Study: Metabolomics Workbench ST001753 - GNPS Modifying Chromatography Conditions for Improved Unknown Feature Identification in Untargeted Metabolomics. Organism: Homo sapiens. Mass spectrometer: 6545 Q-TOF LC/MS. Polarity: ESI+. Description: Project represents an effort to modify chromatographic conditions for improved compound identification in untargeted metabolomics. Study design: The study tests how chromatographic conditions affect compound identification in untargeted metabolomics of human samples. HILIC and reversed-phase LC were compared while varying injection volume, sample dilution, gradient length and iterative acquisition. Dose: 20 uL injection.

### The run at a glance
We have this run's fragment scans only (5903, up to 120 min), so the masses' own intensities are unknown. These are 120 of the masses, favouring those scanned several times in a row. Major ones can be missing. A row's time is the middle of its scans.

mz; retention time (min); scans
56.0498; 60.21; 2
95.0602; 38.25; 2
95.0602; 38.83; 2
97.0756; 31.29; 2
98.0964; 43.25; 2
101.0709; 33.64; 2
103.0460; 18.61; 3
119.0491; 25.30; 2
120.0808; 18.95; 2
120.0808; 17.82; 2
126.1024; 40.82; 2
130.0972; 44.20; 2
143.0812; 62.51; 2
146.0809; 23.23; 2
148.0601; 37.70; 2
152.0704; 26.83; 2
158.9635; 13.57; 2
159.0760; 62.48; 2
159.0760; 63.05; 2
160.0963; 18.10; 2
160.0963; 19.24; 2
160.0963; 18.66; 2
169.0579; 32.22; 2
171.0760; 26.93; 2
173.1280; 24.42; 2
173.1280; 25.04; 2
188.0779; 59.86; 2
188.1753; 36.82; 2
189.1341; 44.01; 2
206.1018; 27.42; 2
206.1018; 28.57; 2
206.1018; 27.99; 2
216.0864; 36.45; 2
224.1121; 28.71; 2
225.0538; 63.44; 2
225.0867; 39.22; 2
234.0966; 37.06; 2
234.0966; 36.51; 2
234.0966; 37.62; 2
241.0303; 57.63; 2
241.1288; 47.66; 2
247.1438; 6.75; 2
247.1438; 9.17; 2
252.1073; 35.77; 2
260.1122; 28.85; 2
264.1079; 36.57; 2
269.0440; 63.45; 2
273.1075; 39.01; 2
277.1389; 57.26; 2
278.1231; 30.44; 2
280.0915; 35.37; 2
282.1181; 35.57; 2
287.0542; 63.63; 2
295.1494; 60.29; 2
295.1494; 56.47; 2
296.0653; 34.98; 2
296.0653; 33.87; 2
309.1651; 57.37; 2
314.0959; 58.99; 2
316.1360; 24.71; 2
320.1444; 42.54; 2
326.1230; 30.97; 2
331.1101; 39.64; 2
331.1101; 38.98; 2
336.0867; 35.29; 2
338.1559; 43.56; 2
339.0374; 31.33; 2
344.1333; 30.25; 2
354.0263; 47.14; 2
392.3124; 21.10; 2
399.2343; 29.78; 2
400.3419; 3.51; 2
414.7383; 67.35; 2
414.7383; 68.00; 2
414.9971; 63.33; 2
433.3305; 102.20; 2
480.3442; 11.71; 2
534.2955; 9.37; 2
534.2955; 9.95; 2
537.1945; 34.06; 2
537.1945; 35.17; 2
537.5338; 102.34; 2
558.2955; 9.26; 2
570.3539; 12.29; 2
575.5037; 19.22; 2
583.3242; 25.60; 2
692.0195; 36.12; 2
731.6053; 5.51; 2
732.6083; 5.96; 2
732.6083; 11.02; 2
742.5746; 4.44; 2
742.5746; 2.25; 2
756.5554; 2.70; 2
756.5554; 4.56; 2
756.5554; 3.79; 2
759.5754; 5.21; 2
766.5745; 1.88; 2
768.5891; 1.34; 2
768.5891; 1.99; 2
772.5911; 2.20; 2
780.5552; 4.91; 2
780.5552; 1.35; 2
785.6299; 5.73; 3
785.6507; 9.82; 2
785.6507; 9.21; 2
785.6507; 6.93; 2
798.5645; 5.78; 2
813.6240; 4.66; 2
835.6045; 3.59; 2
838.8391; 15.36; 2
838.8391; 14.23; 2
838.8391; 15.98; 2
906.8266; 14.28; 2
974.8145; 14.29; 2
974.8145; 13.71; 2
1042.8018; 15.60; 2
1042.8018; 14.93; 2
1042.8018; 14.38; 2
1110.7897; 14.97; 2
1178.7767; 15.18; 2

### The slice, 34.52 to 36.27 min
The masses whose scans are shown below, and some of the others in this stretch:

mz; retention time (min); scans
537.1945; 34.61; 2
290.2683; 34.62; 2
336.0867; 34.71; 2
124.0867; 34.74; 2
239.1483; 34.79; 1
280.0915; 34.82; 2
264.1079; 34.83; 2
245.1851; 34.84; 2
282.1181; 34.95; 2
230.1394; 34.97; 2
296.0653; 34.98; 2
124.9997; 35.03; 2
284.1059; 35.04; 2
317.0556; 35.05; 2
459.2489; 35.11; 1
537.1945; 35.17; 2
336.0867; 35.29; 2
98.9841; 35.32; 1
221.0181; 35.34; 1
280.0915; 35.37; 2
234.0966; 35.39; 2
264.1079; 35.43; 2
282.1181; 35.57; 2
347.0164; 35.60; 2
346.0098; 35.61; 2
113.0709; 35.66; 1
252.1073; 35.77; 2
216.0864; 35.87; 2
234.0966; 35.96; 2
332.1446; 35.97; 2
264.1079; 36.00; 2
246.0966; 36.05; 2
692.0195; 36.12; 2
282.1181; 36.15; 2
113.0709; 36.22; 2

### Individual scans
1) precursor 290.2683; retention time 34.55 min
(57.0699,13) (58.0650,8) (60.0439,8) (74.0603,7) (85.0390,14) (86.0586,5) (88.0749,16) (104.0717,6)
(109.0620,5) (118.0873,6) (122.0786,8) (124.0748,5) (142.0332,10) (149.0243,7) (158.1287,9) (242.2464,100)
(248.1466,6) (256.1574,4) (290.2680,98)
[M+H]+ of C16H35NO3; a weak lead is N,N-bis(2-hydroxyethyl)dodecan-1-amine oxide, CCCCCCCCCCCC[N+]([O-])(CCO)CCO or something close to it. Class: Organonitrogen compounds.
Annotated peaks: 57.0699: C4H9+ | 58.0650: C3H8N+ | 60.0439: C2H6NO+ | 74.0603: C3H8NO+ | 88.0749: C4H10NO+ | 104.0717: C4H10NO2+ | 118.0873: C5H12NO2+ | 242.2464: C15H32NO+ (loss of CH4O2) | 290.2680: C16H36NO3+ (precursor)

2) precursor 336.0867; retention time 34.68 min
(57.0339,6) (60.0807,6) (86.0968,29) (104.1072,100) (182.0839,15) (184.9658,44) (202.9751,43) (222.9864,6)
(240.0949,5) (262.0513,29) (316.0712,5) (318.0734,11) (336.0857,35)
By mass alone: 104.1072 C5H14NO+, 86.0968 C5H12N+, 60.0807 C3H10N+, 57.0339 C3H5O+.

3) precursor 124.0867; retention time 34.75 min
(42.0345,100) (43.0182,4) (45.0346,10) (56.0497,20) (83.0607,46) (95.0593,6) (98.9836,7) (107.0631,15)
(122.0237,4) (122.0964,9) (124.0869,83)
The ion is C6H10N3+. A better scan would help confirm this.
Annotated peaks: 42.0345: C2H4N+ (loss of C4H6N2) | 56.0497: C3H6N+ (loss of C3H4N2) | 83.0607: C4H7N2+ (loss of C2H3N) | 95.0593: C5H7N2+ (loss of CH3N) | 124.0869: C6H10N3+ (precursor)

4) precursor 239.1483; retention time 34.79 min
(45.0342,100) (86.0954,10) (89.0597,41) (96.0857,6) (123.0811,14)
By mass alone: 123.0811 C8H11O+, 89.0597 C4H9O2+, 86.0954 C5H12N+, 45.0342 C2H5O+. Formula candidates: C11H19N4O2+ 0.09.

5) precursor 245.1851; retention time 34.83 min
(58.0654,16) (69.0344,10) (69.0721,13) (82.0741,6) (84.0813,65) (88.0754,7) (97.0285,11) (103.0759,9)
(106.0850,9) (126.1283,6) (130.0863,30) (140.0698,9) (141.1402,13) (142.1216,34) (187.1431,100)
Ion C12H25N2O3+, likely [M+H]+ of C12H24N2O3; structure open. Class: Carboxylic acids and derivatives.
Annotated peaks: 58.0654: C3H8N+ | 69.0344: C4H5O+ | 84.0813: C5H10N+ | 88.0754: C4H10NO+ | 97.0285: C5H5O2+ | 103.0759: C5H11O2+ | 126.1283: C8H16N+ | 130.0863: C6H12NO2+ | 142.1216: C8H16NO+ | 187.1431: C9H19N2O2+ (loss of C3H6O)
Candidates for C12H24N2O3 [M+H]+, with the chance of each: 0.13 CC(=O)CC(C)(C)NCCCCC(N)C(=O)O (in silico) | 0.87 other

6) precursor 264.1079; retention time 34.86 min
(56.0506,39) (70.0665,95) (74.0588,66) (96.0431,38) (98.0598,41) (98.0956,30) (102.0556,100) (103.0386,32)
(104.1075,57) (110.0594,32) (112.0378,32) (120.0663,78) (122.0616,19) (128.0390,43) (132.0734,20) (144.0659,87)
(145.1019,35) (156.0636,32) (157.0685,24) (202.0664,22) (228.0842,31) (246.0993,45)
Best ion formula, uncertain: C10H18NO7+. Another ion of the same compound would help confirm this.

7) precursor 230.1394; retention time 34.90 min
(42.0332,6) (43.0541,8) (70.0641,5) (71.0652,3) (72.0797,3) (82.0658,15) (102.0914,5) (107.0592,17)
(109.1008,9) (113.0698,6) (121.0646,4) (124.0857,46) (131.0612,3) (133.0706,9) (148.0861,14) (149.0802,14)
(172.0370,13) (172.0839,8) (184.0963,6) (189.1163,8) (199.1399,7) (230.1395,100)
Best ion formula, uncertain: C12H16N5+.
Annotated peaks: 42.0332: C2H4N+ | 43.0541: C3H7+ | 70.0641: C4H8N+ | 72.0797: C4H10N+ | 82.0658: C5H8N+ | 107.0592: C6H7N2+ | 109.1008: C8H13+ | 124.0857: C6H10N3+ | 131.0612: C8H7N2+ (loss of C4H9N3) | 148.0861: C8H10N3+ (loss of C4H6N2) | 230.1395: C12H16N5+ (precursor)

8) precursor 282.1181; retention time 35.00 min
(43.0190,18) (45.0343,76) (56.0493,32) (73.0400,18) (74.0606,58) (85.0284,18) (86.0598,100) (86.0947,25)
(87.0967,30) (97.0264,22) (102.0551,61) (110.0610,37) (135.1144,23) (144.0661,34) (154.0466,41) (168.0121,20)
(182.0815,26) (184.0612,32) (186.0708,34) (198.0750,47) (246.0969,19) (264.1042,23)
Best ion formula, uncertain: C10H20NO8+.
Annotated peaks: 43.0190: C2H3O+ | 45.0343: C2H5O+ | 56.0493: C3H6N+ | 74.0606: C3H8NO+ | 85.0284: C4H5O2+ | 86.0598: C4H8NO+ | 102.0551: C4H8NO2+ | 110.0610: C6H8NO+ | 144.0661: C6H10NO3+ | 182.0815: C9H12NO3+ | 184.0612: C8H10NO4+ | 198.0750: C9H12NO4+ | 246.0969: C10H16NO6+ (loss of 2 H2O)
Candidates for C10H19NO8 [M+H]+, with the chance of each: 0.14 O-(alpha-mannosyl)-threonine, CC(OC1OC(CO)C(O)C(O)C1O)C(N)C(=O)O | 0.05 CC(OCC1OC(O)C(O)C(O)C1O)C(N)C(=O)O | 0.05 CC(O)C(NCC(=O)C(O)C(O)C(O)CO)C(=O)O | 0.04 N-(1-Deoxy-1-fructosyl)threonine, CC(O)C(NCC1(O)OC(CO)C(O)C1O)C(=O)O | 0.72 other

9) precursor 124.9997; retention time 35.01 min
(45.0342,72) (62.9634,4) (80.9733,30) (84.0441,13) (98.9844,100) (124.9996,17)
Ion C2H6O4P+, likely [M+H]+ of C2H5O4P; structure open.
Annotated peaks: 45.0342: C2H5O+ (loss of HPO3) | 80.9733: H2O3P+ (loss of C2H4O) | 98.9844: H4O4P+ (loss of C2H2) | 124.9996: C2H6O4P+ (precursor)
Candidates, with the chance of each: 0.39 O=P1(O)OCCO1 as [M+H]+ | 0.08 2-Hydroxyethyl phosphate, O=P(O)(O)OCCO as [M+H-H2O]+ | 0.53 other

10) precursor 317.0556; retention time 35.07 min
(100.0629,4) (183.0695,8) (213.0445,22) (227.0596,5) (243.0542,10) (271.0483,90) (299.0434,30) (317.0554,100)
Losses from the precursor: C2H2O3 to 243.0542. Formula candidates: C10H13N4O6S+ 0.17.

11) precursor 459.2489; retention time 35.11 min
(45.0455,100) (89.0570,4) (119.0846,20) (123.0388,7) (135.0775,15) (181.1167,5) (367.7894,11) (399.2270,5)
Formula candidates: C25H35N2O6+ 0.25.

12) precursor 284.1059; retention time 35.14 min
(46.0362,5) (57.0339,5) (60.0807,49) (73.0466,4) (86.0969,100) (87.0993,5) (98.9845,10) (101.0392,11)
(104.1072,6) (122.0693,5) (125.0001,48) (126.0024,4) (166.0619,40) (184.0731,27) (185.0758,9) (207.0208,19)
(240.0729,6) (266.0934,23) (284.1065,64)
By mass alone: 104.1072 C5H14NO+, 101.0392 C8H5+, 86.0969 C5H12N+, 60.0807 C3H10N+. Formula candidates: C13H19NO4P+ 0.49.

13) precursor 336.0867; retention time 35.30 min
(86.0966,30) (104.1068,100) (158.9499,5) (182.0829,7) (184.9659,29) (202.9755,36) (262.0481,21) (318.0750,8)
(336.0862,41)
By mass alone: 104.1068 C5H14NO+, 86.0966 C5H12N+.

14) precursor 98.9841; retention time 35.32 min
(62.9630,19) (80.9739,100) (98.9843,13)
Best ion formula, uncertain: H4O4P+. Possibly formed in the source.
Annotated peaks: 80.9739: H2O3P+ (loss of H2O) | 98.9843: H4O4P+ (precursor)

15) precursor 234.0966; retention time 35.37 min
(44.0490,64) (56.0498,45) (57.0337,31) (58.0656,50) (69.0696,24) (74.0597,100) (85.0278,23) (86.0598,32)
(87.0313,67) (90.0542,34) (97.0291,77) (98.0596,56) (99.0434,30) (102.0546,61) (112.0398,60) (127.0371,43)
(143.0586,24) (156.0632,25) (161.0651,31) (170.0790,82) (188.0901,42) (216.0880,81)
The ion is C9H16NO6+. Class: Carboxylic acids and derivatives.
Annotated peaks: 44.0490: C2H6N+ | 56.0498: C3H6N+ | 57.0337: C3H5O+ | 58.0656: C3H8N+ | 69.0696: C5H9+ | 74.0597: C3H8NO+ | 85.0278: C4H5O2+ | 86.0598: C4H8NO+ | 90.0542: C3H8NO2+ | 97.0291: C5H5O2+ | 98.0596: C5H8NO+ | 99.0434: C5H7O2+ | 102.0546: C4H8NO2+ | 112.0398: C5H6NO2+ | 216.0880: C9H14NO5+ (loss of H2O)

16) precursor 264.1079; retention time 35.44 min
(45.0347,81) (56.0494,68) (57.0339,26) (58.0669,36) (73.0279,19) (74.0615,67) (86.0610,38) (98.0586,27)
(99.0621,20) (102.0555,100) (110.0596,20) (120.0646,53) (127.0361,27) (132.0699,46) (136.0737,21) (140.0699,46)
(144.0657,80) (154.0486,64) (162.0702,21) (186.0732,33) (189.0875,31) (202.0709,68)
Best ion formula, uncertain: C10H18NO7+.
Annotated peaks: 56.0494: C3H6N+ | 57.0339: C3H5O+ | 73.0279: C3H5O2+ | 86.0610: C4H8NO+ | 102.0555: C4H8NO2+ | 110.0596: C6H8NO+ | 120.0646: C4H10NO3+ | 140.0699: C7H10NO2+ | 144.0657: C6H10NO3+ | 202.0709: C8H12NO5+ (loss of C2H6O2)

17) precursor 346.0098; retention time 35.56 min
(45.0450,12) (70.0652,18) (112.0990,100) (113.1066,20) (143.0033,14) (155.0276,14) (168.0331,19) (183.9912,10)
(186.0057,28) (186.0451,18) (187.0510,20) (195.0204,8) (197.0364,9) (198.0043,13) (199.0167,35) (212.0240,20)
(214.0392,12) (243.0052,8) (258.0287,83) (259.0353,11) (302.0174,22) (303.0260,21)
By mass alone: 113.1066 C6H13N2+, 70.0652 C4H8N+.

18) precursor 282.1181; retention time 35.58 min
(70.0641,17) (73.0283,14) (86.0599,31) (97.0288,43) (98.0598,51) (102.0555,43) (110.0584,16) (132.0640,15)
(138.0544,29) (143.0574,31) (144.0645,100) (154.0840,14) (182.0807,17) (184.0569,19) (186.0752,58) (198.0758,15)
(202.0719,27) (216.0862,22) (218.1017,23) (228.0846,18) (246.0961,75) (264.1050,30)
Ion C10H20NO8+, likely [M+H]+ of C10H19NO8; structure open.
Annotated peaks: 70.0641: C4H8N+ | 73.0283: C3H5O2+ | 86.0599: C4H8NO+ | 97.0288: C5H5O2+ | 98.0598: C5H8NO+ | 102.0555: C4H8NO2+ | 138.0544: C7H8NO2+ | 144.0645: C6H10NO3+ | 182.0807: C9H12NO3+ | 186.0752: C8H12NO4+ | 198.0758: C9H12NO4+ | 202.0719: C8H12NO5+ | 216.0862: C9H14NO5+ | 218.1017: C9H16NO5+ (loss of CH2O2 + H2O) | 246.0961: C10H16NO6+ (loss of 2 H2O)
Candidates for C10H19NO8 [M+H]+, with the chance of each: 0.09 CC(O)C(NCC1(O)OCC(O)C(O)C1O)C(=O)O | 0.06 CC(O)C(NCC(=O)C(O)C(O)C(O)CO)C(=O)O | 0.06 CC(O)C(NC(C=O)C(O)C(O)C(O)CO)C(=O)O (in silico) | 0.04 N-(1-Deoxy-1-fructosyl)threonine, CC(O)C(NCC1(O)OC(CO)C(O)C1O)C(=O)O | 0.75 other

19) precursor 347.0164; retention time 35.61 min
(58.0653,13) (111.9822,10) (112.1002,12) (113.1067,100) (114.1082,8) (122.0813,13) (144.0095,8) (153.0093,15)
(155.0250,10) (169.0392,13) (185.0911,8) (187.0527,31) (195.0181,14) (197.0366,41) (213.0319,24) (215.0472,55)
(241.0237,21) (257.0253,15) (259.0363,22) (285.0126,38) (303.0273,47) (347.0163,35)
Best ion formula, uncertain: C12H7ClF3N4O3+. A better scan would help confirm this.

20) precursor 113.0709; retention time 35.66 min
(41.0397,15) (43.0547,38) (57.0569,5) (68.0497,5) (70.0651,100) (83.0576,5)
Ion C5H9N2O+, likely [M+H]+ of C5H8N2O; structure open.
Annotated peaks: 41.0397: C3H5+ (loss of C2H4N2O) | 43.0547: C3H7+ (loss of C2H2N2O) | 68.0497: C4H6N+ (loss of CH3NO) | 70.0651: C4H8N+ (loss of HNCO)

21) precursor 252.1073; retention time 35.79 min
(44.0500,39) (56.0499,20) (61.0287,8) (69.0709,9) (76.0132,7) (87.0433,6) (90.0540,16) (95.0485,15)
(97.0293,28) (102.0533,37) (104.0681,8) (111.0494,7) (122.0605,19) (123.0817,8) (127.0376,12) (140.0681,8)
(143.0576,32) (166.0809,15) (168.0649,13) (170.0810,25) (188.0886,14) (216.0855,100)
Ion C9H18NO7+, likely [M+H]+ of C9H17NO7; structure open. Class: Carboxylic acids and derivatives.
Annotated peaks: 44.0500: C2H6N+ | 56.0499: C3H6N+ | 61.0287: C2H5O2+ | 69.0709: C5H9+ | 87.0433: C4H7O2+ | 90.0540: C3H8NO2+ | 95.0485: C6H7O+ | 97.0293: C5H5O2+ | 122.0605: C7H8NO+ | 168.0649: C8H10NO3+ | 170.0810: C8H12NO3+ | 216.0855: C9H14NO5+ (loss of 2 H2O)

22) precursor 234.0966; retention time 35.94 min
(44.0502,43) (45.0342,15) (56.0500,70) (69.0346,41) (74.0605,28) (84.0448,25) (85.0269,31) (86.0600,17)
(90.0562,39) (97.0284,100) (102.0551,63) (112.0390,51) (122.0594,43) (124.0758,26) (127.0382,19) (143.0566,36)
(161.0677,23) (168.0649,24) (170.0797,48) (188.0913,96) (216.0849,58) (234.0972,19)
The ion is C9H16NO6+. Class: Carboxylic acids and derivatives.
Annotated peaks: 44.0502: C2H6N+ | 45.0342: C2H5O+ | 56.0500: C3H6N+ | 69.0346: C4H5O+ | 74.0605: C3H8NO+ | 84.0448: C4H6NO+ | 86.0600: C4H8NO+ | 97.0284: C5H5O2+ | 102.0551: C4H8NO2+ | 112.0390: C5H6NO2+ | 122.0594: C7H8NO+ | 124.0758: C7H10NO+ | 127.0382: C6H7O3+ | 168.0649: C8H10NO3+ | 188.0913: C8H14NO4+ (loss of CH2O2) | 234.0972: C9H16NO6+ (precursor)

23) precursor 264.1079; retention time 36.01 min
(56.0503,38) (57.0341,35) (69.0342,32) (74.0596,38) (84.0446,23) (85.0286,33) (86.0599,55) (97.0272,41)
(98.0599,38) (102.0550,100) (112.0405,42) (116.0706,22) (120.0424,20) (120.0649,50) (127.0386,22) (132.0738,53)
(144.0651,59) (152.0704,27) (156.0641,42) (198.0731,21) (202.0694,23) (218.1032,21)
The ion is C10H18NO7+.
Annotated peaks: 56.0503: C3H6N+ | 57.0341: C3H5O+ | 69.0342: C4H5O+ | 74.0596: C3H8NO+ | 84.0446: C4H6NO+ | 85.0286: C4H5O2+ | 86.0599: C4H8NO+ | 98.0599: C5H8NO+ | 102.0550: C4H8NO2+ | 112.0405: C5H6NO2+ | 116.0706: C5H10NO2+ | 120.0649: C4H10NO3+ | 127.0386: C6H7O3+ | 144.0651: C6H10NO3+ | 152.0704: C8H10NO2+ | 218.1032: C9H16NO5+ (loss of CH2O2)

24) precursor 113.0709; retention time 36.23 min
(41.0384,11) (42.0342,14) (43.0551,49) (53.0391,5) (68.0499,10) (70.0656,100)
Ion C5H9N2O+, likely [M+H]+ of C5H8N2O; structure open.
Annotated peaks: 41.0384: C3H5+ (loss of C2H4N2O) | 42.0342: C2H4N+ (loss of C3H5NO) | 43.0551: C3H7+ (loss of C2H2N2O) | 53.0391: C4H5+ (loss of CH4N2O) | 68.0499: C4H6N+ (loss of CH3NO) | 70.0656: C4H8N+ (loss of HNCO)

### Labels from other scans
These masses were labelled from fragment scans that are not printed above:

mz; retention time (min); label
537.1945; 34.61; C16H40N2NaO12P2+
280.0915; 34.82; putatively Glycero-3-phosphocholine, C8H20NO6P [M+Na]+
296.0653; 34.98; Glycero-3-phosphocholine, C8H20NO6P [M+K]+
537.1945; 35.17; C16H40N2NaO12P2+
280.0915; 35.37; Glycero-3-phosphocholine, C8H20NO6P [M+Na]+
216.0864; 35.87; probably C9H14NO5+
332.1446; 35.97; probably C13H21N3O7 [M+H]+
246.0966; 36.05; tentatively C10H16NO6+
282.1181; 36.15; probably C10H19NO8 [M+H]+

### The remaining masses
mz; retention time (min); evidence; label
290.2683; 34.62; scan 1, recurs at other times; tentatively N,N-bis(2-hydroxyethyl)dodecan-1-amine oxide or an isomer, C16H35NO3 [M+H]+, usually a lab contaminant (perhaps background, or a peak's tail)
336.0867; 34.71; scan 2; unknown
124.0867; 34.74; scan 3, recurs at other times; probably C6H10N3+ (perhaps background, or a peak's tail)
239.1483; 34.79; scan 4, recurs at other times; unknown (perhaps background, or a peak's tail)
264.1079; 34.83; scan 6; tentatively C10H18NO7+
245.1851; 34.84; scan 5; probably C12H24N2O3 [M+H]+
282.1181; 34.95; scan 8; tentatively C10H20NO8+
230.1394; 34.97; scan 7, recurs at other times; tentatively C12H16N5+ (perhaps background, or a peak's tail)
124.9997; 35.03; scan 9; probably C2H5O4P [M+H]+
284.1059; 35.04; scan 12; unknown
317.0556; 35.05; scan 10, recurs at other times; unknown (perhaps background, or a peak's tail)
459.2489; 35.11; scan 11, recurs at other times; unknown (perhaps background, or a peak's tail)
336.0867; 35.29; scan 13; unknown
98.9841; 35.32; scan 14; tentatively H4O4P+
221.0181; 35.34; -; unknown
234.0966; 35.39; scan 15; C9H16NO6+
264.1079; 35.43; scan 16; tentatively C10H18NO7+
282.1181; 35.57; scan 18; probably C10H19NO8 [M+H]+
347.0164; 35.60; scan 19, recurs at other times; tentatively C12H7ClF3N4O3+ (perhaps background, or a peak's tail)
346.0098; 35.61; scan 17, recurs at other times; unknown (perhaps background, or a peak's tail)
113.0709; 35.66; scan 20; probably C5H8N2O [M+H]+
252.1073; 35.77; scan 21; probably C9H17NO7 [M+H]+
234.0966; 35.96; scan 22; C9H16NO6+
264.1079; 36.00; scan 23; C10H18NO7+
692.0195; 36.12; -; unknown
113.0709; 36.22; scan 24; probably C5H8N2O [M+H]+